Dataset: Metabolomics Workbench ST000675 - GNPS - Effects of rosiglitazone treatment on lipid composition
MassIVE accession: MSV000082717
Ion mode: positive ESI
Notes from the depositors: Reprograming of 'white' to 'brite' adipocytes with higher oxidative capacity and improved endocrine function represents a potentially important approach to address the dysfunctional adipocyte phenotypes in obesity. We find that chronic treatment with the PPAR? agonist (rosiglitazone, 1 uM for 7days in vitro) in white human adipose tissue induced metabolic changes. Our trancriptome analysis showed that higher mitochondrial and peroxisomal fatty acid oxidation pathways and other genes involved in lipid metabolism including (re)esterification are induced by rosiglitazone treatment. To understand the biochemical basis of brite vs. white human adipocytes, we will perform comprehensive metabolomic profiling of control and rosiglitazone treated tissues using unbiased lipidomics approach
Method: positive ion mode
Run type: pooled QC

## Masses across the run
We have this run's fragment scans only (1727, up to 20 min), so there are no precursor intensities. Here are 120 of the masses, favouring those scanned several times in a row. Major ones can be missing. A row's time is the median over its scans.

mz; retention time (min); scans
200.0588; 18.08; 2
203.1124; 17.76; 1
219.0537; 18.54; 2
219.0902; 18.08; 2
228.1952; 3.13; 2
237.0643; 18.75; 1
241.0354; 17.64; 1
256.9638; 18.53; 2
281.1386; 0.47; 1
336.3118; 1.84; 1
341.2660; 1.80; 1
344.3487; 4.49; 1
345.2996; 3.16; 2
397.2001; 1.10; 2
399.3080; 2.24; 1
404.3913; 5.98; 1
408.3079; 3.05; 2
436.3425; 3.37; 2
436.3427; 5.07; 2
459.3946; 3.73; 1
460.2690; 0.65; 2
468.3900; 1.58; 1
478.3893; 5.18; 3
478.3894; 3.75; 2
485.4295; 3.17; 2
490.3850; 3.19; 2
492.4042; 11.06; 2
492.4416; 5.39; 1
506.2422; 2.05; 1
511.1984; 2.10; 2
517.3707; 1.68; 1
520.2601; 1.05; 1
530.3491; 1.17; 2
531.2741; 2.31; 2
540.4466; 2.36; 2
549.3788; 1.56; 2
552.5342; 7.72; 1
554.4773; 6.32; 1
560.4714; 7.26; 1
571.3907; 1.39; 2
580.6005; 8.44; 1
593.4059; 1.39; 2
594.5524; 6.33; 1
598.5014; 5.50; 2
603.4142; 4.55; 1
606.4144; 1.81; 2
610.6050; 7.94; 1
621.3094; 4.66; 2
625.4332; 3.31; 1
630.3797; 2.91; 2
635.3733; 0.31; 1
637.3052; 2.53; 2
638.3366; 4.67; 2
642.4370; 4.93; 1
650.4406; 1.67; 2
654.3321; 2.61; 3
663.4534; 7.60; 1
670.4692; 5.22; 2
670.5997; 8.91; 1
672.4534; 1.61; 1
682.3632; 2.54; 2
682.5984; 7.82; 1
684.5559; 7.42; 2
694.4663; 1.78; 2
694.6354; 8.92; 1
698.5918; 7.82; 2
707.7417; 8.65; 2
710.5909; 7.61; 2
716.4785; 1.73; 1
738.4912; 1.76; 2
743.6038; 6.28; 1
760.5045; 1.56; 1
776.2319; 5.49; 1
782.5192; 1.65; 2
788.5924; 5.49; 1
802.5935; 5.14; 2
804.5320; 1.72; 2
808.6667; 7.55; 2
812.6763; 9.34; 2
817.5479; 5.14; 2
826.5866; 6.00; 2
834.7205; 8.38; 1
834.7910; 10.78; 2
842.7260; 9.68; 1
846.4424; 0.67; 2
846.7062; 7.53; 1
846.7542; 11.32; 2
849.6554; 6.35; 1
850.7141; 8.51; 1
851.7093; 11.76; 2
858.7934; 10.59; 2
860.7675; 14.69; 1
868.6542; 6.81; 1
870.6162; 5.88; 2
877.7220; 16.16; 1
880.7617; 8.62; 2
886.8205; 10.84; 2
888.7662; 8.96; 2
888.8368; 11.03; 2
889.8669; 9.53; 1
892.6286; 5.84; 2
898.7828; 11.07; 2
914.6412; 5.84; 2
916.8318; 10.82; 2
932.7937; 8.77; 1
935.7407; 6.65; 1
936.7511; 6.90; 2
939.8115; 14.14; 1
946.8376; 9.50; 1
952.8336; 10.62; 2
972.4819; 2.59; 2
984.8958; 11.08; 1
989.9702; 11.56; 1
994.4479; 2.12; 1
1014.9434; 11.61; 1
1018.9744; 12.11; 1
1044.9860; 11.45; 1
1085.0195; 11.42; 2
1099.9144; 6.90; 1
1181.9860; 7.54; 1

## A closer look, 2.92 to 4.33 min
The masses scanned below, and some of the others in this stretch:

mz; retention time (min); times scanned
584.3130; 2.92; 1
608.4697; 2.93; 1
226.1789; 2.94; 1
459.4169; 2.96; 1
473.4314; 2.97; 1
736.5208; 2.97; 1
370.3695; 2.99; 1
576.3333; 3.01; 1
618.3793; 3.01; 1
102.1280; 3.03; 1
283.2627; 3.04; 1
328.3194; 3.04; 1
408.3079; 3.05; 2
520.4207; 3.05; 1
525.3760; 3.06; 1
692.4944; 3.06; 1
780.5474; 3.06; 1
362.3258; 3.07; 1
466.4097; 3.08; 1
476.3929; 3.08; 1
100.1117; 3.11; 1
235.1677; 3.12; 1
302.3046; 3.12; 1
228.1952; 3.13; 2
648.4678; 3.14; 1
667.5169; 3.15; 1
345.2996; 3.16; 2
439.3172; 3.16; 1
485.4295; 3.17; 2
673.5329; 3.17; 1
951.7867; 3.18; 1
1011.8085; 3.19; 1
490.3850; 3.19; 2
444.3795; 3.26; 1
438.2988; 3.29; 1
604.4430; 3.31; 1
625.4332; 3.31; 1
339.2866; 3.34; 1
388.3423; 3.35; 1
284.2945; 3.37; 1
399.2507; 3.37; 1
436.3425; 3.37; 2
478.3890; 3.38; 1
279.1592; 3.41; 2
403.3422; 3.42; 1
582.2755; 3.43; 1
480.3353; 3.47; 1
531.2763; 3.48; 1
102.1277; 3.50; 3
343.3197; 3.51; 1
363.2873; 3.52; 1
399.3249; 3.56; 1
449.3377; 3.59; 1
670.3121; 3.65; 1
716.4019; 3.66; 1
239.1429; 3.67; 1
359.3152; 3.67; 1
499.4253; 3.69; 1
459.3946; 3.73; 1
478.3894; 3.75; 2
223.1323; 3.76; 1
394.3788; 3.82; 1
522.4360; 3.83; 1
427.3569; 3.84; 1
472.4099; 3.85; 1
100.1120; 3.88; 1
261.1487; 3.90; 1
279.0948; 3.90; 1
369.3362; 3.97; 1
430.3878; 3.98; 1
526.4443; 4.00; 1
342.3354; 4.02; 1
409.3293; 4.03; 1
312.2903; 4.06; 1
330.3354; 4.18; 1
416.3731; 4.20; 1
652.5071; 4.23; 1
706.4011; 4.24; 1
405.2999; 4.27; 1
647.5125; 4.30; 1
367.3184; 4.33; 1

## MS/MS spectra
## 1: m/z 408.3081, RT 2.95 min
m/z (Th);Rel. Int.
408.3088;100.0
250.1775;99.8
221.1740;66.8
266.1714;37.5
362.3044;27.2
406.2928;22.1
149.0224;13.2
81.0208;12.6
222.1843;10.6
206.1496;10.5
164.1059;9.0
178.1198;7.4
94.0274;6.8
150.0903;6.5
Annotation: Mass differences fit CH2O2 to 362.3044. Tentative composition C22H43NNaO4+. This ion alone may not settle the call. Confidence 0.83.

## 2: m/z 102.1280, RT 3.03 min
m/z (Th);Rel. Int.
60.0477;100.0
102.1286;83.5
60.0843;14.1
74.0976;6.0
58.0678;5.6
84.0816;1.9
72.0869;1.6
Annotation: Tentative composition C6H16N+.

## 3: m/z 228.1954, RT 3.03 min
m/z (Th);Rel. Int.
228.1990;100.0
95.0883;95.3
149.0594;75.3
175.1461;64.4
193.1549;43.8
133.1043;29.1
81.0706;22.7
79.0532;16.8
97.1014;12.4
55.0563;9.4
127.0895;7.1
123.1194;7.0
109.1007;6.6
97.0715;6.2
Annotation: Small ions: 109.1007 C8H13+, 97.1014 C7H13+, 81.0706 C6H9+.

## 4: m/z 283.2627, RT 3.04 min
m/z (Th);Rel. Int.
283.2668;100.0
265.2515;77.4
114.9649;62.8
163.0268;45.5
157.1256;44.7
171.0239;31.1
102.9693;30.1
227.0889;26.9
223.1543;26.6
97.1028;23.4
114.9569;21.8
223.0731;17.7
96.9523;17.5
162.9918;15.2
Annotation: Mass differences fit H2O to 265.2515.

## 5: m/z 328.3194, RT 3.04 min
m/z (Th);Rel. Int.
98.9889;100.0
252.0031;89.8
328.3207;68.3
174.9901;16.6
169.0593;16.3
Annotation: Tentative composition C20H42NO2+. A better scan would help confirm this.

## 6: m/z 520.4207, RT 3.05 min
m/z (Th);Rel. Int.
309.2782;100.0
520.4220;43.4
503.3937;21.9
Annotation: Mass differences fit NH3 to 503.3937. Likely formula C28H54O7 ([M+NH4]+, ion C28H58NO7+). Much of the strong signal is not assigned to this ion.

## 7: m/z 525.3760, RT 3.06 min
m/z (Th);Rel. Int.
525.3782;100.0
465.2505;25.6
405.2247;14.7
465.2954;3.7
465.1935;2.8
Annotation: Comes out with scan 6, and the two masses fit one molecule, C28H54O7, as [M+NH4]+ there and [M+Na]+ here. That would make the ion C28H54NaO7+.

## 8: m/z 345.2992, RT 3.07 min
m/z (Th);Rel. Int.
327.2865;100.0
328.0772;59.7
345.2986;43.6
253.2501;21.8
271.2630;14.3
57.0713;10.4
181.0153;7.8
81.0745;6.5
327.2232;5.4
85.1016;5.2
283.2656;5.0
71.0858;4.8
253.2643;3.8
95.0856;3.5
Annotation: The ion is C20H41O4+. A better scan would help confirm this.

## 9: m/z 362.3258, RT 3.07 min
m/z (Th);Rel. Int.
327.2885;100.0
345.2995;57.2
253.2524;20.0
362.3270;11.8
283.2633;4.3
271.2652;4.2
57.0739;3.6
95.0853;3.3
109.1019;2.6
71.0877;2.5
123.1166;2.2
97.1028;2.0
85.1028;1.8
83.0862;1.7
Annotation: Mass differences fit NH3 to 345.2995, H2O + NH3 to 327.2885. Probably MG 17:0, C20H40O4, as [M+NH4]+. Confidence 0.83.

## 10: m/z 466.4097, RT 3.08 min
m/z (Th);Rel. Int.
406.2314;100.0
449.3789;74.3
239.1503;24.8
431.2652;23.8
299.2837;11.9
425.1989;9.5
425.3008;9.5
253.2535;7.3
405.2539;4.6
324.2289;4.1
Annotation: Tentative composition C25H56NO6+. A better scan would help confirm this.

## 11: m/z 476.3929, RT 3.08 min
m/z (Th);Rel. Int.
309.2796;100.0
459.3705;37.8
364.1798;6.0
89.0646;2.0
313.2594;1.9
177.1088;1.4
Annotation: The ion is C26H54NO6+. Much of the strong signal is not assigned to this ion.

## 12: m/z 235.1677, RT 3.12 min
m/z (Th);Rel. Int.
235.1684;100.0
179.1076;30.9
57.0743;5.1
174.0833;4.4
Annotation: Tentatively 3,5-Ditert-butyl-4-hydroxybenzaldehyde, CC(C)(C)c1cc(C=O)cc(C(C)(C)C)c1O (C15H22O2, [M+H]+). A better scan would help confirm this. Confidence 0.54.
Ranked candidates for C15H22O2 [M+H]+:
3,5-Ditert-butyl-4-hydroxybenzaldehyde, CC(C)(C)c1cc(C=O)cc(C(C)(C)C)c1O 54%
3,5-Di-tert-butylsalicylaldehyde, CC(C)(C)c1cc(C=O)c(O)c(C(C)(C)C)c1 11%
other 35%

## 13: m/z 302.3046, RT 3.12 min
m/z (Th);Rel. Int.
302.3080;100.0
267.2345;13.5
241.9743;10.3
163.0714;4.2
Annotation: Tentative composition C18H40NO2+.

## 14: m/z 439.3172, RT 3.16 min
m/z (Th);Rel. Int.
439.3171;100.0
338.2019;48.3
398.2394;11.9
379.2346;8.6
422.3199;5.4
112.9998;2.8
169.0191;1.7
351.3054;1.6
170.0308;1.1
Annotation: Tentative composition C22H48O6P+. A better scan would help confirm this.

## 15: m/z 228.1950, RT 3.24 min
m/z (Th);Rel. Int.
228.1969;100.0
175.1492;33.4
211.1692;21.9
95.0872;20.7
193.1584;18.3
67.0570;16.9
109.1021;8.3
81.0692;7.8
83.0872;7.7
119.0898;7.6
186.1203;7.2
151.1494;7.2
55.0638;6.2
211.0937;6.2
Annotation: Mass differences fit NH3 to 211.1692, H2O + NH3 to 193.1584. The ion is C13H26NO2+. A better scan would help confirm this.

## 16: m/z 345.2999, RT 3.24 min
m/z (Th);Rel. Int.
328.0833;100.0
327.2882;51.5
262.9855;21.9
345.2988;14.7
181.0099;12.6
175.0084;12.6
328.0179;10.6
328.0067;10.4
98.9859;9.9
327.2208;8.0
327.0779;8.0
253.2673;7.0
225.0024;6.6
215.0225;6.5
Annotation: The ion is C20H41O4+. A better scan would help confirm this. Much of the strong signal is not assigned to this ion.

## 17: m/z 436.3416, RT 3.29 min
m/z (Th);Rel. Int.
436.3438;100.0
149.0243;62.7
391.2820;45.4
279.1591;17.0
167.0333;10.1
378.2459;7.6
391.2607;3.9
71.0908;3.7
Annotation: Likely formula C26H42O4 ([M+NH4]+, ion C26H46NO4+). A better scan would help confirm this. Confidence 0.88.

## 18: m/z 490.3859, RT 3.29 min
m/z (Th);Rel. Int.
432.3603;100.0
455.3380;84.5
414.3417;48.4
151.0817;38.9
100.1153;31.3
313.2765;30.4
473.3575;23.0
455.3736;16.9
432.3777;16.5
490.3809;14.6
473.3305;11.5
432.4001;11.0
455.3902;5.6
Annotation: Tentative composition C30H52NO4+. A better scan would help confirm this.

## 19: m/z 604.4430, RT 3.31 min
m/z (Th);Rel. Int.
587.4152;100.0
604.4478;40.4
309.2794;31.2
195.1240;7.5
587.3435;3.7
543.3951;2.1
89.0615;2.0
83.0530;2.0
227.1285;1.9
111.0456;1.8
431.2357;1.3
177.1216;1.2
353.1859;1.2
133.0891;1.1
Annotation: Mass differences fit NH3 to 587.4152.

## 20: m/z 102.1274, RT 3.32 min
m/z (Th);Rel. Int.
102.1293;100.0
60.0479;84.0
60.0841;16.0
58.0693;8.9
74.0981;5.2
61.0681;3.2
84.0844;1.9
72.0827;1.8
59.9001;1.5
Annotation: Tentative composition C6H16N+.

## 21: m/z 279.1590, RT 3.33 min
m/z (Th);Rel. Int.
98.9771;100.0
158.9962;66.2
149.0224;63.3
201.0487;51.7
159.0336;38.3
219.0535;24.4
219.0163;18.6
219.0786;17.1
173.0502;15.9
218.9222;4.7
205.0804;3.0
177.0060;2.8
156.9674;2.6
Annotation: Reads as calcium adduct ion (CaC10H27N2O4+). Confidence 0.73.

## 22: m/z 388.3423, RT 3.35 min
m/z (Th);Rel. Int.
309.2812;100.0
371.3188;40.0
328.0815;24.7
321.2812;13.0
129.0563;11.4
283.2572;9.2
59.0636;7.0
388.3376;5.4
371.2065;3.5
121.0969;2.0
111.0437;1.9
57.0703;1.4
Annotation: Tentatively 2-(2-hydroxyethoxy)ethyl (Z)-octadec-9-enoate, CCCCCCCCC=CCCCCCCCC(=O)OCCOCCO or a related isomer (C22H42O4, [M+NH4]+). Confidence 0.53. Likely class: Fatty Acyls. A better scan would help confirm this.

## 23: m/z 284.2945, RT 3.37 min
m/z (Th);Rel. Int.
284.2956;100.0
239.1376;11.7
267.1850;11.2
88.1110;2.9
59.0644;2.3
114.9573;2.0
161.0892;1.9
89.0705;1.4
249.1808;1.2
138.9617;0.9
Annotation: The ion is C18H38NO+. A better scan would help confirm this.

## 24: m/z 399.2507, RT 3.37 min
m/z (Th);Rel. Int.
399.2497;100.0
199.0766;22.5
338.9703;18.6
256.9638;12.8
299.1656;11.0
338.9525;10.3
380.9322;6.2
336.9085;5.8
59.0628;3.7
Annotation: Tentative composition C18H40O7P+.

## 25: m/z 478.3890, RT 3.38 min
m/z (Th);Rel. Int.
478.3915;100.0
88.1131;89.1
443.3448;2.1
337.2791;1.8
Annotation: Tentative composition C29H52NO4+. Confidence 0.72. Likely class: Steroids and steroid derivatives.

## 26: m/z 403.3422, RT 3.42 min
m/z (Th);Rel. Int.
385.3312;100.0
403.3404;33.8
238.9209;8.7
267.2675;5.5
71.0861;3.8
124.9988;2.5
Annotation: Tentative composition C23H47O5+. Confidence 0.72.
Ranked candidates for C23H46O5 [M+H]+:
[2-hydroxy-3-(2-hydroxyethoxy)propyl] octadecanoate, CCCCCCCCCCCCCCCCCC(=O)OCC(O)COCCO 36%
other 64%

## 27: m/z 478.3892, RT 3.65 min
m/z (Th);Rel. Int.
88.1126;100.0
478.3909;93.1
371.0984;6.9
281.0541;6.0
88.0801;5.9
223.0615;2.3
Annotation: Tentative composition C29H52NO4+. Confidence 0.85.

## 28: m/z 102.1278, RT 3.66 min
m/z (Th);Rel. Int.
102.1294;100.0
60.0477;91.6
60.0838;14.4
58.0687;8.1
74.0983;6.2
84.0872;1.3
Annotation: Tentative composition C6H16N+.

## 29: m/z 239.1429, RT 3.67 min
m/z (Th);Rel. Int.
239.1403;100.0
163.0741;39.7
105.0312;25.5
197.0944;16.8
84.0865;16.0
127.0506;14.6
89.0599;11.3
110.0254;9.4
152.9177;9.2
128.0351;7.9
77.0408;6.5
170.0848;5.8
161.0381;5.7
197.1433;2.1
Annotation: Small ions: 89.0599 C4H9O2+. Often a marker: 89.0599 (polyethylene glycol unit); isomers are possible.

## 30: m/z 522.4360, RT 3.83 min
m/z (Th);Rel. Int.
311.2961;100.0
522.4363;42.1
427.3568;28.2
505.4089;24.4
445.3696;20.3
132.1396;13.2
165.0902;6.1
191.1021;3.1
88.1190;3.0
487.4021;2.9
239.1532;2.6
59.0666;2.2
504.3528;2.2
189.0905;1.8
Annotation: Mass differences fit NH3 to 505.4089. Small ions: 132.1396 C7H18NO+.

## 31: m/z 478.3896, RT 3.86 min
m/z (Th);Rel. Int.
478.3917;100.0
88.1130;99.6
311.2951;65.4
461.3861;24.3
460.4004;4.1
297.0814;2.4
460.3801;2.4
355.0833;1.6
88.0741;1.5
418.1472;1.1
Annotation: Tentative composition C29H52NO4+. Confidence 0.82.

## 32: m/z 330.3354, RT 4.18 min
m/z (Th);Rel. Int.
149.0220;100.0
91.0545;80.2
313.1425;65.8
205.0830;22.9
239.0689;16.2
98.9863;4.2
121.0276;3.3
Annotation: Tentative composition C20H44NO2+. Much of the strong signal is not assigned to this ion.

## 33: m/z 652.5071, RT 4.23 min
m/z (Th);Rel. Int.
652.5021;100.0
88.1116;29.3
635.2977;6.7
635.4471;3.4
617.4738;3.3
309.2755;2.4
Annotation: Mass differences fit H2O + NH3 to 617.4738. Small ions: 88.1116 C5H14N+.

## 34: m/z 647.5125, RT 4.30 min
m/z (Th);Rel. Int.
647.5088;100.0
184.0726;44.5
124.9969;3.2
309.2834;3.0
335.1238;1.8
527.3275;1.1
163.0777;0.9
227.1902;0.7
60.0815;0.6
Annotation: Lipid: SM 30:1;O2 (C35H71N2O6P, [M+H]+).

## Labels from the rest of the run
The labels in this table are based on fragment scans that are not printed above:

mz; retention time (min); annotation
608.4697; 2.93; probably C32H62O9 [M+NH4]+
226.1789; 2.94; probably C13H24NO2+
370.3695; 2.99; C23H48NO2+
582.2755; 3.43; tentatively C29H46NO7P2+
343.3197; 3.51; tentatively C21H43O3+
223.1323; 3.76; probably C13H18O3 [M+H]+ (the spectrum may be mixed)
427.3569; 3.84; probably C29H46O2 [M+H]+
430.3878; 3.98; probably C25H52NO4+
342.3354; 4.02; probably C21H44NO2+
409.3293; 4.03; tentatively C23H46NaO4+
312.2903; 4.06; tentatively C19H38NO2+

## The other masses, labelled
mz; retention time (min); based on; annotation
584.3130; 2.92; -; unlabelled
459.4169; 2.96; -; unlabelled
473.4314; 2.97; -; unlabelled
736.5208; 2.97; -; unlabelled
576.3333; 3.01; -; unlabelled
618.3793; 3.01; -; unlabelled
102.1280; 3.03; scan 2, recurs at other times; tentatively C6H16N+ (perhaps background, or a peak's tail)
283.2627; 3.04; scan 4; unlabelled
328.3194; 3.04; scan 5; tentatively C20H42NO2+
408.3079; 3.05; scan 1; tentatively C22H43NNaO4+
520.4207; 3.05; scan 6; probably C28H54O7 [M+NH4]+ (the spectrum may be mixed)
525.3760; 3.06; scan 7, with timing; probably [M+Na]+ of the molecule that gives 520.4207 (C28H54O7)
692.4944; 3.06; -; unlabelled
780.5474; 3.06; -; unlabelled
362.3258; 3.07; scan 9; likely MG 17:0, C20H40O4 [M+NH4]+
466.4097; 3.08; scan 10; tentatively C25H56NO6+
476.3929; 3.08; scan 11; probably C26H54NO6+ (the spectrum may be mixed)
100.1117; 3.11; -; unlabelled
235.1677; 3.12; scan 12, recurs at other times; tentatively 3,5-Ditert-butyl-4-hydroxybenzaldehyde, C15H22O2 [M+H]+, usually a lab contaminant (perhaps background, or a peak's tail)
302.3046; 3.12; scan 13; tentatively C18H40NO2+
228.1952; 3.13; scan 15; probably C13H26NO2+
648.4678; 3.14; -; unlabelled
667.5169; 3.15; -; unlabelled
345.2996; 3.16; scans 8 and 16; probably C20H41O4+
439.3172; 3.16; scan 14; tentatively C22H48O6P+
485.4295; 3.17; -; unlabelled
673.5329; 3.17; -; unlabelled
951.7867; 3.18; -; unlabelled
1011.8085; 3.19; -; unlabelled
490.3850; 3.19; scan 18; tentatively C30H52NO4+
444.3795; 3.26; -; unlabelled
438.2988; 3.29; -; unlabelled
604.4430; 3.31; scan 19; unlabelled
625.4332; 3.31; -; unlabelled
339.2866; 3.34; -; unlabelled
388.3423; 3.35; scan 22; tentatively 2-(2-hydroxyethoxy)ethyl (Z)-octadec-9-enoate or an isomer, C22H42O4 [M+NH4]+, usually a lab contaminant
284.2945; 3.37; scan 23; probably C18H38NO+
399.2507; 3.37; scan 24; tentatively C18H40O7P+
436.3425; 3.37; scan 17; probably C26H42O4 [M+NH4]+
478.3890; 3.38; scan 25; tentatively C29H52NO4+
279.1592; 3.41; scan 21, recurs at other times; probably a calcium adduct ion (perhaps background, or a peak's tail)
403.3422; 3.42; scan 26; tentatively C23H47O5+
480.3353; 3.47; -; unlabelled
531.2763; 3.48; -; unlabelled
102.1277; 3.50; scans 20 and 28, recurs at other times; tentatively C6H16N+ (perhaps background, or a peak's tail)
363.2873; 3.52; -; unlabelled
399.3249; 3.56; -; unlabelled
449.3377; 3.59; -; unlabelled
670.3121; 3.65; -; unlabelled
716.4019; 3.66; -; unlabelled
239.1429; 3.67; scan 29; unlabelled
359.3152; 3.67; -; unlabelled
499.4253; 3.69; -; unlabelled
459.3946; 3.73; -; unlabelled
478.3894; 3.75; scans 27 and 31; tentatively C29H52NO4+
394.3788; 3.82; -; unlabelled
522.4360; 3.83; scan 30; unlabelled
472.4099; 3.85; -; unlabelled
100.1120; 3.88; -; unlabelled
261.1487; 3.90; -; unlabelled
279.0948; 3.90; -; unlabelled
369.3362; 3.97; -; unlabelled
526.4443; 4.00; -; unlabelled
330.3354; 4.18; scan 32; tentatively C20H44NO2+ (the spectrum may be mixed)
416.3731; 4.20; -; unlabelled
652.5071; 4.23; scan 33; unlabelled
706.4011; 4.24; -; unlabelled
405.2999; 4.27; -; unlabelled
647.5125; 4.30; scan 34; SM 30:1;O2, C35H71N2O6P [M+H]+
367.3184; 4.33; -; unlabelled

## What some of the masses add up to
- At 3.05 min, 2 masses probably come from one molecule, C28H54O7: 520.4207 [M+NH4]+ and 525.3760 [M+Na]+.